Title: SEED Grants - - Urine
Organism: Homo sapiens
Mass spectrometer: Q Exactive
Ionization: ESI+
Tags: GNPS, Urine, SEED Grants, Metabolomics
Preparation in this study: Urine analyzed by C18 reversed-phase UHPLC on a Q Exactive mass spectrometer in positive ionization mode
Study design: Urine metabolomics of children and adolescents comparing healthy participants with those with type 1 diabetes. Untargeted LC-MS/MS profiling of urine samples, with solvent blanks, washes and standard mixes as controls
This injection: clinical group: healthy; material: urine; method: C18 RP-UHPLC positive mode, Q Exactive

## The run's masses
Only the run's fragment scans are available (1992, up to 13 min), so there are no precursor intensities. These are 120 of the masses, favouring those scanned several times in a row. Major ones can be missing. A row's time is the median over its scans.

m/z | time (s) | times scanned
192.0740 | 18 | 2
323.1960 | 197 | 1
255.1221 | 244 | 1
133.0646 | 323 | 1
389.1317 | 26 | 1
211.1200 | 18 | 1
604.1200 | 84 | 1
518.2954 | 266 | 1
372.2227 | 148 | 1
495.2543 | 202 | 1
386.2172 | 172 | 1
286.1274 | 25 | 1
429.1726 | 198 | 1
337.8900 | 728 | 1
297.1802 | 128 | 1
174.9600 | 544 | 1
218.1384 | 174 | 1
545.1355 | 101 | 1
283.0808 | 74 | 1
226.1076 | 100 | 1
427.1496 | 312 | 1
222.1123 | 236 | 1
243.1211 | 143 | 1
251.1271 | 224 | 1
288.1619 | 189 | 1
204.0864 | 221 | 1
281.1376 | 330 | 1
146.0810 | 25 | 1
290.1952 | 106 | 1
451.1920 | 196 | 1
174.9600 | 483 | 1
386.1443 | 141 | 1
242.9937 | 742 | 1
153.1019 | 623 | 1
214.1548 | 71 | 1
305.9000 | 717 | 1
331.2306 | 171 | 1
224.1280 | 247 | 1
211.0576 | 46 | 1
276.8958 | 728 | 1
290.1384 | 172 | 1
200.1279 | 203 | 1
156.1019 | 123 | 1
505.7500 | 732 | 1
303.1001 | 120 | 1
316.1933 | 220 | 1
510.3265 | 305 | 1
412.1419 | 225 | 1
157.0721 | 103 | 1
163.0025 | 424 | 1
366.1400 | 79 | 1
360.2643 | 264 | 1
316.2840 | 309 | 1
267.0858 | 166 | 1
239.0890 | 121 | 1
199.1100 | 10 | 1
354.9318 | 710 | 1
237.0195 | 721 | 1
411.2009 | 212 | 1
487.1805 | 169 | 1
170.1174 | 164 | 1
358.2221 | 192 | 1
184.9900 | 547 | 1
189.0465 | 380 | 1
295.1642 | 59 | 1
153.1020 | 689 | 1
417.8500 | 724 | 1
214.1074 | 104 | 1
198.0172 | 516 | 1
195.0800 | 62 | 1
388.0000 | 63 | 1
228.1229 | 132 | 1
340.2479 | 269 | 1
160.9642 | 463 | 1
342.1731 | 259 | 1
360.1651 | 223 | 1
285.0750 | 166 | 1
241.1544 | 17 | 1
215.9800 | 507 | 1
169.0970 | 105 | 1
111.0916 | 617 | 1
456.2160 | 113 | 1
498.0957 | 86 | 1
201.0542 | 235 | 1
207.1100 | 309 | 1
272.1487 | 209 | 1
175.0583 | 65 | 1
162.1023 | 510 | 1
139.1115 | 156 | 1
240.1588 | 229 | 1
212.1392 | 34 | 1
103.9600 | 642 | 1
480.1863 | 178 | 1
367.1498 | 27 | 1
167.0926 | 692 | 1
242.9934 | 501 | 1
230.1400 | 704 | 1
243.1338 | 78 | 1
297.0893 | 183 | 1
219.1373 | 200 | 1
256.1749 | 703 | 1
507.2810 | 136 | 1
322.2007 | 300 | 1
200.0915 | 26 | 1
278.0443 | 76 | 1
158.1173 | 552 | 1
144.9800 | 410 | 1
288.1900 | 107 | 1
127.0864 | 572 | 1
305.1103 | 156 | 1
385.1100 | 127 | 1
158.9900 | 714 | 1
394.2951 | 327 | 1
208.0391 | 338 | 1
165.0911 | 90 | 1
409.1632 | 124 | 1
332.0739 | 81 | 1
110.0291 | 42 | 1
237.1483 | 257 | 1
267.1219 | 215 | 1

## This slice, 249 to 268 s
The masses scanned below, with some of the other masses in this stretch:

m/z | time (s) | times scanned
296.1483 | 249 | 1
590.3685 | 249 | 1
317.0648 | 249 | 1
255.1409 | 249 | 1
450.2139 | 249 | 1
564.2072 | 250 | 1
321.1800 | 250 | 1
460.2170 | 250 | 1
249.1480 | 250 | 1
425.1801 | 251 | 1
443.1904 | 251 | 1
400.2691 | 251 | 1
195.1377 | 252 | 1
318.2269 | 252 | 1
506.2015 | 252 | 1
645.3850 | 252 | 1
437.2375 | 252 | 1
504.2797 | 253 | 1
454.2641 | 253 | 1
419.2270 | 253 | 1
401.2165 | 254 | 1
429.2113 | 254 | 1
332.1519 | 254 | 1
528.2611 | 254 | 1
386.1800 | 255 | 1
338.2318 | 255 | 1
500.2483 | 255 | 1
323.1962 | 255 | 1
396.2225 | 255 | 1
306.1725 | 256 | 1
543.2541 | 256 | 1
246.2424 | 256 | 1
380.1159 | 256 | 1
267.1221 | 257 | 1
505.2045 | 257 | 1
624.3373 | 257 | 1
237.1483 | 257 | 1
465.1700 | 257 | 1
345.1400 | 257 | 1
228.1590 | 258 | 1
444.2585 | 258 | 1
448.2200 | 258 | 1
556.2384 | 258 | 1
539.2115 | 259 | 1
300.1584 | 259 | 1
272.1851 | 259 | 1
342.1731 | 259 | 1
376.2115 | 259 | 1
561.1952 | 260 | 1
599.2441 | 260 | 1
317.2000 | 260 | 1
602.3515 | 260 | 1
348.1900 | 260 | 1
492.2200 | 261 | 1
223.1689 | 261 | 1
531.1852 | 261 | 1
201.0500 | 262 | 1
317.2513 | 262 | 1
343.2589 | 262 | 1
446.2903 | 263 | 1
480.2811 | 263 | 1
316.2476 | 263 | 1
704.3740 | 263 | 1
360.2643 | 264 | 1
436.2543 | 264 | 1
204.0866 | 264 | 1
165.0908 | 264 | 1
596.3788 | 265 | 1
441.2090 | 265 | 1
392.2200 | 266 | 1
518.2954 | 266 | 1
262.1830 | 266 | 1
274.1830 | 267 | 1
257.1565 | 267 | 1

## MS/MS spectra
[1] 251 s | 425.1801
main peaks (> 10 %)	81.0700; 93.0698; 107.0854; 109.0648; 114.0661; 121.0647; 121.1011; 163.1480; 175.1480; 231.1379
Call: Tentative composition C21H29O9+.
Peak formulas, by exact mass:
- 231.1379 C15H19O2+
- 175.1480 C13H19+
- 163.1480 C12H19+
- 121.1011 C9H13+
- 121.0647 C8H9O+
- 109.0648 C7H9O+
- 107.0854 C8H11+
- 93.0698 C7H9+
- 81.0700 C6H9+

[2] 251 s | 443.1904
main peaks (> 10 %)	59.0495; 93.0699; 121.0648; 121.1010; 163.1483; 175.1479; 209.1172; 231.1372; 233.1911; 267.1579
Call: Tentative composition C21H31O10+.
Peak formulas, by exact mass:
- 267.1579 C15H23O4+
- 231.1372 C15H19O2+
- 209.1172 C12H17O3+
- 175.1479 C13H19+
- 163.1483 C12H19+
- 121.1010 C9H13+
- 121.0648 C8H9O+
- 93.0699 C7H9+
- 59.0495 C3H7O+

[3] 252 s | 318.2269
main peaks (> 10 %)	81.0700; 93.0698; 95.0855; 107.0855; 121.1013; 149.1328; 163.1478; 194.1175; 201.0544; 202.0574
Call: Ion formula C16H32NO5+; adduct and structure open. A better scan would help confirm this. Some main peaks are unassigned, so the spectrum may be mixed.

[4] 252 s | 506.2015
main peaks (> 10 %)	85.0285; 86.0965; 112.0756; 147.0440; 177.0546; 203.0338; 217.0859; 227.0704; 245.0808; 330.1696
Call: Tentative composition C25H32NO10+. The call may need more than this one scan.
Peak formulas, by exact mass:
- 330.1696 C19H24NO4+
- 245.0808 C14H13O4+
- 227.0704 C14H11O3+
- 217.0859 C13H13O3+
- 203.0338 C11H7O4+
- 177.0546 C10H9O3+
- 147.0440 C9H7O2+
- 85.0285 C4H5O2+

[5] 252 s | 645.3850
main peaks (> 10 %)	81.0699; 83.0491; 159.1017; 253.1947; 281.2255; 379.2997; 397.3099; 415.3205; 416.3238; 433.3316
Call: Tentative composition C33H57O12+.
Peak formulas, by exact mass:
- 433.3316 C27H45O4+
- 415.3205 C27H43O3+
- 281.2255 C21H29+
- 253.1947 C19H25+
- 159.1017 C8H15O3+
- 83.0491 C5H7O+
- 81.0699 C6H9+

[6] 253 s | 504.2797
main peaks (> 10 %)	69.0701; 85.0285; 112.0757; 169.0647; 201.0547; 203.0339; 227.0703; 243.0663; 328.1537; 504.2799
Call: Tentative composition C24H42NO10+. A better scan would help confirm this.
Peak formulas, by exact mass:
- 504.2799 C24H42NO10+ precursor
- 227.0703 C14H11O3+
- 203.0339 C11H7O4+
- 201.0547 C12H9O3+
- 169.0647 C12H9O+
- 112.0757 C6H10NO+
- 85.0285 C4H5O2+
- 69.0701 C5H9+

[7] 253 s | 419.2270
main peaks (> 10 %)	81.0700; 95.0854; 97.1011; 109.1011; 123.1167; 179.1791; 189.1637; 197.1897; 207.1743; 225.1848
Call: Likely formula C20H34O9 ([M+H]+, ion C20H35O9+).
Peak formulas, by exact mass:
- 225.1848 C14H25O2+
- 207.1743 C14H23O+
- 197.1897 C13H25O+
- 189.1637 C14H21+
- 179.1791 C13H23+
- 123.1167 C9H15+
- 109.1011 C8H13+
- 97.1011 C7H13+
- 95.0854 C7H11+
- 81.0700 C6H9+

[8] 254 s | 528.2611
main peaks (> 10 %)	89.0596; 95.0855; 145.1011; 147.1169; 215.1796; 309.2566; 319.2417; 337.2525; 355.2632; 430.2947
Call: Likely formula C26H41NO8S ([M+H]+, ion C26H42NO8S+). Likely class: Steroids and steroid derivatives.
Ranked candidates for C26H41NO8S [M+H]+:
- CC(CCC(=O)NCC(=O)O)C1CCC2C3CCC4CC(OS(=O)(=O)O)CCC4(C)C3CC(=O)C12C (in silico) (12%)
- other (88%)
Peak formulas, by exact mass:
- 430.2947 C26H40NO4+ (loss of H2O4S)
- 355.2632 C24H35O2+
- 337.2525 C24H33O+
- 319.2417 C24H31+
- 309.2566 C23H33+
- 215.1796 C16H23+
- 147.1169 C11H15+
- 145.1011 C11H13+
- 95.0855 C7H11+
- 89.0596 C4H9O2+

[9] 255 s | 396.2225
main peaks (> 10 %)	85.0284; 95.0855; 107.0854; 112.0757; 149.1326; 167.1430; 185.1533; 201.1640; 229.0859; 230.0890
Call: Candidate ion formulas, none certain: C17H34NO9+, score 0.65. Under C17H34NO9+: peaks explained: 201.1640 C15H21+, 185.1533 C11H21O2+, 167.1430 C11H19O+, 149.1326 C11H17+, 107.0854 C8H11+, 95.0855 C7H11+, 85.0284 C4H5O2+.

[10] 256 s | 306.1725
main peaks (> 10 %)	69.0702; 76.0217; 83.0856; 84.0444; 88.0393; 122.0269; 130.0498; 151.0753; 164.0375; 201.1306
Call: Candidate ion formulas, none certain: C14H28NO4S+, score 0.90. The first would be C14H27NO4S as [M+H]+. Under C14H28NO4S+: assigned product ions: 201.1306 C11H21OS+, 164.0375 C5H10NO3S+, 151.0753 C9H11O2+, 130.0498 C5H8NO3+, 122.0269 C3H8NO2S+, 88.0393 C3H6NO2+, 84.0444 C4H6NO+, 83.0856 C6H11+, 76.0217 C2H6NS+, 69.0702 C5H9+. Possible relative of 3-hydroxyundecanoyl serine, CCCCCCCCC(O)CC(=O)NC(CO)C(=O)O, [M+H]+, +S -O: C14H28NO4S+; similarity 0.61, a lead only.

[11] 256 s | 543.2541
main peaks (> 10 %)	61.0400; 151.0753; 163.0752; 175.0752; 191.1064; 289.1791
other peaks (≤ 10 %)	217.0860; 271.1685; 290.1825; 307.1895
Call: Candidate ion formulas, none certain: C25H39N2O11+, score 0.49.

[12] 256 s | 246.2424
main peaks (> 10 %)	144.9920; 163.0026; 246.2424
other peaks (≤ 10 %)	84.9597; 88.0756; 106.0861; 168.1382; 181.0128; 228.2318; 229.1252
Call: Ion formula C14H32NO2+; adduct and structure open.

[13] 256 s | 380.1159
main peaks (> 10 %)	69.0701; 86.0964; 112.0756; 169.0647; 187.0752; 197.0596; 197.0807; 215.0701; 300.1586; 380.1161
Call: Likely formula C18H21NO6S ([M+H]+, ion C18H22NO6S+).
Ranked candidates for C18H21NO6S [M+H]+:
- O=C(C=CC=CC=Cc1ccc(OS(=O)(=O)O)c(O)c1)N1CCCCC1 (in silico) (5%)
- O=C(C=CC=CC=Cc1ccc(O)c(OS(=O)(=O)O)c1)N1CCCCC1 (in silico) (5%)
- other (90%)
Peak formulas, by exact mass:
- 380.1161 C18H22NO6S+ precursor
- 300.1586 C18H22NO3+ (loss of SO3)
- 215.0701 C13H11O3+
- 197.0807 C10H13O4+
- 197.0596 C13H9O2+
- 187.0752 C12H11O2+
- 169.0647 C12H9O+
- 112.0756 C6H10NO+
- 86.0964 C5H12N+
- 69.0701 C5H9+

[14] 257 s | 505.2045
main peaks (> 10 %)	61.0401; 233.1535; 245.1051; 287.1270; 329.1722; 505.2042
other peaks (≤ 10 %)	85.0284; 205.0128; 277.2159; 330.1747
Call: Likely formula C24H34O10 ([M+Na]+, ion C24H34NaO10+).
Peak formulas, by exact mass:
- 505.2042 C24H34NaO10+ precursor
- 329.1722 C18H26NaO4+
- 287.1270 C17H19O4+
- 277.2159 C18H29O2+
- 233.1535 C15H21O2+
- 85.0284 C4H5O2+

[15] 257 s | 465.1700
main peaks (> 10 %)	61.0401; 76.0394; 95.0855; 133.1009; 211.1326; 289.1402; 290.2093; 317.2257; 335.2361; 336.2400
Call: Tentative composition C21H30NaO10+. A better scan would help confirm this.
Peak formulas, by exact mass:
- 289.1402 C15H22NaO4+
- 211.1326 C12H19O3+
- 133.1009 C10H13+
- 95.0855 C7H11+

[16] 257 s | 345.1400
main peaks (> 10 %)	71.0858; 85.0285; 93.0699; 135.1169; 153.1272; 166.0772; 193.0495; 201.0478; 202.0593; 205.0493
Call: Small ions: 153.1272 C10H17O+, 135.1169 C10H15+, 93.0699 C7H9+, 85.0285 C4H5O2+, 71.0858 C5H11+.

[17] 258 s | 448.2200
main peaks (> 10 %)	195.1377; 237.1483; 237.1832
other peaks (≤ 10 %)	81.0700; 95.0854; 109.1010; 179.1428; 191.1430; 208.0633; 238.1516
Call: Small ions: 109.1010 C8H13+, 95.0854 C7H11+. Candidate ion formulas, none certain: C24H31N3NaO4+, score 0.09.

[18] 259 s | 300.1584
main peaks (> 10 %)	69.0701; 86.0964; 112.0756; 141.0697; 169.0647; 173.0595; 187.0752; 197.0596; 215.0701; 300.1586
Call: [M+H]+ of C18H21NO3; best candidate, uncertain: O=C(C=CC=CC=Cc1ccc(O)c(O)c1)N1CCCCC1.
Ranked candidates for C18H21NO3 [M+H]+:
- O=C(C=CC=CC=Cc1ccc(O)c(O)c1)N1CCCCC1 (55%)
- other (45%)
Peak formulas, by exact mass:
- 300.1586 C18H22NO3+ precursor
- 215.0701 C13H11O3+ (loss of C5H11N)
- 197.0596 C13H9O2+
- 187.0752 C12H11O2+
- 173.0595 C11H9O2+
- 169.0647 C12H9O+
- 141.0697 C11H9+
- 112.0756 C6H10NO+
- 86.0964 C5H12N+
- 69.0701 C5H9+

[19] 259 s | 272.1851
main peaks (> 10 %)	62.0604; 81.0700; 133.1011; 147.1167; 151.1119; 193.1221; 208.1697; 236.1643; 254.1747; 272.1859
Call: Tentatively the lipid NAE 12:2;O2 (C14H25NO4, [M+H]+).
Peak formulas, by exact mass:
- 272.1859 C14H26NO4+ precursor
- 254.1747 C14H24NO3+ (loss of H2O)
- 236.1643 C14H22NO2+ (loss of 2 H2O)
- 208.1697 C13H22NO+ (loss of CH2O2 + H2O)
- 193.1221 C12H17O2+
- 151.1119 C10H15O+
- 147.1167 C11H15+
- 133.1011 C10H13+
- 81.0700 C6H9+
- 62.0604 C2H8NO+

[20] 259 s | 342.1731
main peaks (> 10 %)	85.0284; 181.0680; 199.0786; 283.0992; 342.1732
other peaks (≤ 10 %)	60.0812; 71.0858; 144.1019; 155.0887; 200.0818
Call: Mass differences fit C3H9N to 283.0992. Candidate ion formulas, none certain: C17H28NO4S+, score 0.88. The first would be C17H27NO4S as [M+H]+. Under C17H28NO4S+: fragment formulas: 283.0992 C14H19O4S+, 199.0786 C10H15O2S+, 181.0680 C10H13OS+, 85.0284 C4H5O2+, 60.0812 C3H10N+.

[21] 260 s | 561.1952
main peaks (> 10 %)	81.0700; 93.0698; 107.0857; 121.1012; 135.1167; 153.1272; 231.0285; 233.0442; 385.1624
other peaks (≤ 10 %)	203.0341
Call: Likely formula C28H32O12 ([M+H]+, ion C28H33O12+).
Ranked candidates for C28H32O12 [M+H]+:
- C=C(C)C(CCC(C)=CCOc1c2occc2c(OC)c2ccc(=O)oc12)OC1OC(C(=O)O)C(O)C(O)C1O (in silico) (11%)
- other (89%)
Peak formulas, by exact mass:
- 233.0442 C12H9O5+
- 231.0285 C12H7O5+
- 203.0341 C11H7O4+
- 153.1272 C10H17O+
- 135.1167 C10H15+
- 121.1012 C9H13+
- 107.0857 C8H11+
- 93.0698 C7H9+
- 81.0700 C6H9+

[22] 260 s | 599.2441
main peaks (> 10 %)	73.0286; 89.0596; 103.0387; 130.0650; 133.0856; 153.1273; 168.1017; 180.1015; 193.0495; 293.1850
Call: Small ions: 153.1273 C10H17O+, 133.0856 C6H13O3+, 130.0650 C9H8N+, 103.0387 C4H7O3+, 89.0596 C4H9O2+, 73.0286 C3H5O2+. Candidate ion formulas, none certain: C27H39N2O13+, score 0.28.

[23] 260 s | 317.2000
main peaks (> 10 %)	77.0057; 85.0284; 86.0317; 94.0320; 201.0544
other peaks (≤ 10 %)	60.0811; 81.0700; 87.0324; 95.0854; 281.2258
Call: Small ions: 95.0854 C7H11+, 85.0284 C4H5O2+, 81.0700 C6H9+, 60.0811 C3H10N+. Candidate ion formulas, none certain: C14H29N4O2S+, score 0.21.

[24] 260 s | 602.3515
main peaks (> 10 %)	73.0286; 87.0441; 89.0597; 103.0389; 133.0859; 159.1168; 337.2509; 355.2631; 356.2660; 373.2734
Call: Ion formula C30H52NO11+; adduct and structure open. Likely class: Steroids and steroid derivatives.
Peak formulas, by exact mass:
- 373.2734 C24H37O3+
- 159.1168 C12H15+
- 133.0859 C6H13O3+
- 103.0389 C4H7O3+
- 89.0597 C4H9O2+
- 87.0441 C4H7O2+
- 73.0286 C3H5O2+

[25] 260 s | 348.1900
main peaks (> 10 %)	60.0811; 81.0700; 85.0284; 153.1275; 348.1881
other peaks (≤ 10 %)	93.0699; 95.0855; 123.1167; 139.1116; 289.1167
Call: Small ions: 153.1275 C10H17O+, 139.1116 C9H15O+, 123.1167 C9H15+, 95.0855 C7H11+, 93.0699 C7H9+, 85.0284 C4H5O2+, 81.0700 C6H9+, 60.0811 C3H10N+.

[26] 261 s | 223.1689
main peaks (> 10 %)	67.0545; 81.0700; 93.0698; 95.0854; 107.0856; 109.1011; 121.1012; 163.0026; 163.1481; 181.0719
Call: Tentative composition C14H23O2+.
Peak formulas, by exact mass:
- 163.1481 C12H19+ (loss of C2H4O2)
- 121.1012 C9H13+
- 109.1011 C8H13+
- 107.0856 C8H11+
- 95.0854 C7H11+
- 93.0698 C7H9+
- 81.0700 C6H9+
- 67.0545 C5H7+

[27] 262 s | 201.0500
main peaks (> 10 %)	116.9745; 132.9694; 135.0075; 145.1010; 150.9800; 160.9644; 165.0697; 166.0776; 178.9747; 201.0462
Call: Not annotated.

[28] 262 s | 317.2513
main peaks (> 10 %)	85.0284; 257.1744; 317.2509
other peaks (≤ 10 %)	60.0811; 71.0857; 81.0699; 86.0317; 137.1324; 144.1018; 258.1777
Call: Ion formula C17H34NO4+; adduct and structure open. Likely class: Fatty Acyls. The selected precursor is its M+1 isotope peak.

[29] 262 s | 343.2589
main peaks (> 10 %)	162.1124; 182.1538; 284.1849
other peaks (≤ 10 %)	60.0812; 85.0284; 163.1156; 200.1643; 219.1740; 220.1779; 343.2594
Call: Tentative composition C18H35N2O4+.
Peak formulas, by exact mass:
- 343.2594 C18H35N2O4+ precursor
- 284.1849 C15H26NO4+ (loss of C3H9N)
- 219.1740 C15H23O+
- 200.1643 C11H22NO2+
- 182.1538 C11H20NO+
- 162.1124 C7H16NO3+
- 85.0284 C4H5O2+

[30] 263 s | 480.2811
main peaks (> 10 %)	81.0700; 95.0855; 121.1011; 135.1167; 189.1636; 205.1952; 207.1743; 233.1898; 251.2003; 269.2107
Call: Tentative composition C22H42NO10+. A better scan would help confirm this.
Peak formulas, by exact mass:
- 269.2107 C16H29O3+
- 251.2003 C16H27O2+
- 233.1898 C16H25O+
- 207.1743 C14H23O+
- 205.1952 C15H25+
- 189.1636 C14H21+
- 135.1167 C10H15+
- 121.1011 C9H13+
- 95.0855 C7H11+
- 81.0700 C6H9+

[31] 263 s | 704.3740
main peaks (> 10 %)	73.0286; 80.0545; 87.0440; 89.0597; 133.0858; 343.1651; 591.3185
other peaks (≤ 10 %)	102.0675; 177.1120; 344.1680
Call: Small ions: 133.0858 C6H13O3+, 89.0597 C4H9O2+, 87.0440 C4H7O2+, 73.0286 C3H5O2+.

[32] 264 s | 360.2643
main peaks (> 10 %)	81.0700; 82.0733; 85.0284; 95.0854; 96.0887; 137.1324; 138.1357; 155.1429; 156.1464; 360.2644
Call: Tentative composition C21H34N3O2+.
Peak formulas, by exact mass:
- 360.2644 C21H34N3O2+ precursor
- 155.1429 C10H19O+
- 137.1324 C10H17+
- 95.0854 C7H11+
- 85.0284 C4H5O2+
- 81.0700 C6H9+

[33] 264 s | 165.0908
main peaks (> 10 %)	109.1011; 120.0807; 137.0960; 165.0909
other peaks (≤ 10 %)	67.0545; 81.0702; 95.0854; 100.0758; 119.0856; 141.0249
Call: Mass differences fit CO to 137.0960, CH2O2 to 119.0856. Small ions: 137.0960 C9H13O+, 120.0807 C8H10N+, 119.0856 C9H11+, 109.1011 C8H13+, 95.0854 C7H11+, 81.0702 C6H9+, 67.0545 C5H7+.

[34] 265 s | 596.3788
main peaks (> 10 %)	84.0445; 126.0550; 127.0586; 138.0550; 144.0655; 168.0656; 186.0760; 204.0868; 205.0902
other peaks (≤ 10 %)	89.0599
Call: Tentatively CC(=O)NC1C(OC2CC3C4CCC(C(C)CCC(=O)O)C4(C)CCC3C3(C)CCC(O)CC23)OC(CO)C(O)C1O or a related isomer (C32H53NO9, [M+H]+). Likely class: Steroids and steroid derivatives.
Ranked candidates for C32H53NO9 [M+H]+:
- CC(=O)NC1C(OC2CC3C4CCC(C(C)CCC(=O)O)C4(C)CCC3C3(C)CCC(O)CC23)OC(CO)C(O)C1O (11%)
- CC(=O)NC1C(OC2CCC3(C)C(C2)CC(O)C2C3CCC3(C)C(C(C)CCC(=O)O)CCC23)OC(CO)C(O)C1O (8%)
- CC(=O)NC1C(OC2CC3CC(O)CCC3(C)C3CCC4(C)C(C(C)CCC(=O)O)CCC4C23)OC(CO)C(O)C1O (5%)
- CC(=O)NC1C(OC2CCC3(C)C(CCC4C3CC(O)C3(C)C(C(C)CCC(=O)O)CCC43)C2)OC(CO)C(O)C1O (5%)
- CC(=O)NC1C(OC2CCC3(C)C(C2)C(O)CC2C4CCC(C(C)CCC(=O)O)C4(C)CCC23)OC(CO)C(O)C1O (4%)
- other (67%)
Peak formulas, by exact mass:
- 204.0868 C8H14NO5+
- 186.0760 C8H12NO4+
- 168.0656 C8H10NO3+
- 144.0655 C6H10NO3+
- 138.0550 C7H8NO2+
- 126.0550 C6H8NO2+
- 84.0445 C4H6NO+

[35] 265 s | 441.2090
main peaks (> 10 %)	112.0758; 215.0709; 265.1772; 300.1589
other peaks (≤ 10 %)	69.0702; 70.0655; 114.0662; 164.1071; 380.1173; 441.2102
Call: Likely formula C20H34O9 ([M+Na]+, ion C20H34NaO9+). A better scan would help confirm this.
Peak formulas, by exact mass:
- 441.2102 C20H34NaO9+ precursor
- 265.1772 C14H26NaO3+
- 215.0709 C13H11O3+
- 69.0702 C5H9+

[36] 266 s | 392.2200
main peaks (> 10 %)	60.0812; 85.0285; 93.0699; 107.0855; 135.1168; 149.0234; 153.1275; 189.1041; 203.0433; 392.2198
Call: Small ions: 153.1275 C10H17O+, 135.1168 C10H15+, 107.0855 C8H11+, 93.0699 C7H9+, 85.0285 C4H5O2+, 60.0812 C3H10N+.

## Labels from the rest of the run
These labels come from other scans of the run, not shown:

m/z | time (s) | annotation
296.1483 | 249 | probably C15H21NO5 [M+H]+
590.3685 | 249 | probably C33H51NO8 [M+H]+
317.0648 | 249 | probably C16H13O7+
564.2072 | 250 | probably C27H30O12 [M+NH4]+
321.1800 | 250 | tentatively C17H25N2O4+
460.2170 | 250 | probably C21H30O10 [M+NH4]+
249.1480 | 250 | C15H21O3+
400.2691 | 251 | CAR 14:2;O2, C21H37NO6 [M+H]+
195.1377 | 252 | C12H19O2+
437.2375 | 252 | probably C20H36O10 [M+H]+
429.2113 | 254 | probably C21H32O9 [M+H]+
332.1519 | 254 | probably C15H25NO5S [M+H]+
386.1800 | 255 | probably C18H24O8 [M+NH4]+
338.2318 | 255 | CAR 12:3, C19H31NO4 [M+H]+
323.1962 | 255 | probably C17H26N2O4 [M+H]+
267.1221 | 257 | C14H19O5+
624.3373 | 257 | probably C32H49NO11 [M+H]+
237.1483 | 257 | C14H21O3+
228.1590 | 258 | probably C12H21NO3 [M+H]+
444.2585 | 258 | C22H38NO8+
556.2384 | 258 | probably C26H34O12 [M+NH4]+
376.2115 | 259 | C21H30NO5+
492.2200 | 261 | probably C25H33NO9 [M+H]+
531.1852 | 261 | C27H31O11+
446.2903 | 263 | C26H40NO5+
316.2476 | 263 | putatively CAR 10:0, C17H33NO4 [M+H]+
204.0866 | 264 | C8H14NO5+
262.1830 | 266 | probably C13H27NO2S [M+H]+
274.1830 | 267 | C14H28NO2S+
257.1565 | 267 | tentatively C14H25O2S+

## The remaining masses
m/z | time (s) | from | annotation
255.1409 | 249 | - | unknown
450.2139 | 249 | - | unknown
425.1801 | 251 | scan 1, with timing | probably [M+H-H2O]+ of the molecule that gives 460.2170 (C21H30O10)
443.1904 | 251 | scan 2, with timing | probably [M+H]+ of the molecule that gives 460.2170 (C21H30O10)
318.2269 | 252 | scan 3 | probably C16H32NO5+ (the spectrum may be mixed)
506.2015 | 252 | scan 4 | tentatively C25H32NO10+
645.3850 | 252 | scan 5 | tentatively C33H57O12+
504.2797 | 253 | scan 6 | tentatively C24H42NO10+
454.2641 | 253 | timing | probably [M+NH4]+ of the molecule that gives 437.2375 (C20H36O10)
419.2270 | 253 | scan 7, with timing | probably [M+H-H2O]+ of the molecule that gives 437.2375 (C20H36O10)
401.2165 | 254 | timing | probably [M+H-2H2O]+ of the molecule that gives 437.2375 (C20H36O10)
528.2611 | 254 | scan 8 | probably C26H41NO8S [M+H]+
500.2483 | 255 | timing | probably [M+NH4]+ of the molecule that gives 505.2045 (C24H34O10)
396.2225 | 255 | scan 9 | unknown
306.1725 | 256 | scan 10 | unknown
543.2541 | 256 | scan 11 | unknown
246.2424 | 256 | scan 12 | probably C14H32NO2+
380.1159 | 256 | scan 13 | probably C18H21NO6S [M+H]+
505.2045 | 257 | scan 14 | probably C24H34O10 [M+Na]+
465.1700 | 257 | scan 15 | tentatively C21H30NaO10+
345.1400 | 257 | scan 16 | unknown
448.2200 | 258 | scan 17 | unknown
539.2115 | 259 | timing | probably [M+H]+ of the molecule that gives 556.2384 (C26H34O12)
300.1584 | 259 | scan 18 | tentatively O=C(C=CC=CC=Cc1ccc(O)c(O)c1)N1CCCCC1, C18H21NO3 [M+H]+
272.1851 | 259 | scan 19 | tentatively NAE 12:2;O2, C14H25NO4 [M+H]+
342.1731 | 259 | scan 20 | unknown
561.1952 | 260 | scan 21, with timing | probably C28H32O12 [M+H]+, though it may just be [M+Na]+ of the molecule that gives 556.2384 (C26H34O12)
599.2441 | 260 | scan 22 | unknown
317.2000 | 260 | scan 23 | unknown
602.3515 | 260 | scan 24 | C30H52NO11+
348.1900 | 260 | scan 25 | unknown
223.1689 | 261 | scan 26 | tentatively C14H23O2+
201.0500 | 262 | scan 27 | unknown
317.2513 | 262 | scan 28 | perhaps an isotope peak of C17H34NO4+
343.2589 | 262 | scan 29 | tentatively C18H35N2O4+
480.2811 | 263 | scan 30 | tentatively C22H42NO10+
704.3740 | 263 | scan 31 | unknown
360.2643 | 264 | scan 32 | tentatively C21H34N3O2+
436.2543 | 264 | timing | probably [M+NH4]+ of the molecule that gives 441.2090 (C20H34O9)
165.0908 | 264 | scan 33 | unknown
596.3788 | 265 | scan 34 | tentatively CC(=O)NC1C(OC2CC3C4CCC(C(C)CCC(=O)O)C4(C)CCC3C3(C)CCC(O)CC23)OC(CO)C(O)C1O or an isomer, C32H53NO9 [M+H]+
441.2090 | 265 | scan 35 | probably C20H34O9 [M+Na]+
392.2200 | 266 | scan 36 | unknown
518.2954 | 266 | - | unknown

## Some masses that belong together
- At 250 s, 3 masses probably come from one molecule, C21H30O10: 460.2170 [M+NH4]+, 443.1904 [M+H]+ and 425.1801 [M+H-H2O]+.
- At 252 s, 4 masses probably come from one molecule, C20H36O10: 437.2375 [M+H]+, 454.2641 [M+NH4]+, 419.2270 [M+H-H2O]+ and 401.2165 [M+H-2H2O]+.
- At 257 s, 2 masses probably come from one molecule, C24H34O10: 505.2045 [M+Na]+ and 500.2483 [M+NH4]+.
- At 258 s, 2 masses probably come from one molecule, C26H34O12: 556.2384 [M+NH4]+ and 539.2115 [M+H]+.
- At 265 s, 2 masses probably come from one molecule, C20H34O9: 441.2090 [M+Na]+ and 436.2543 [M+NH4]+.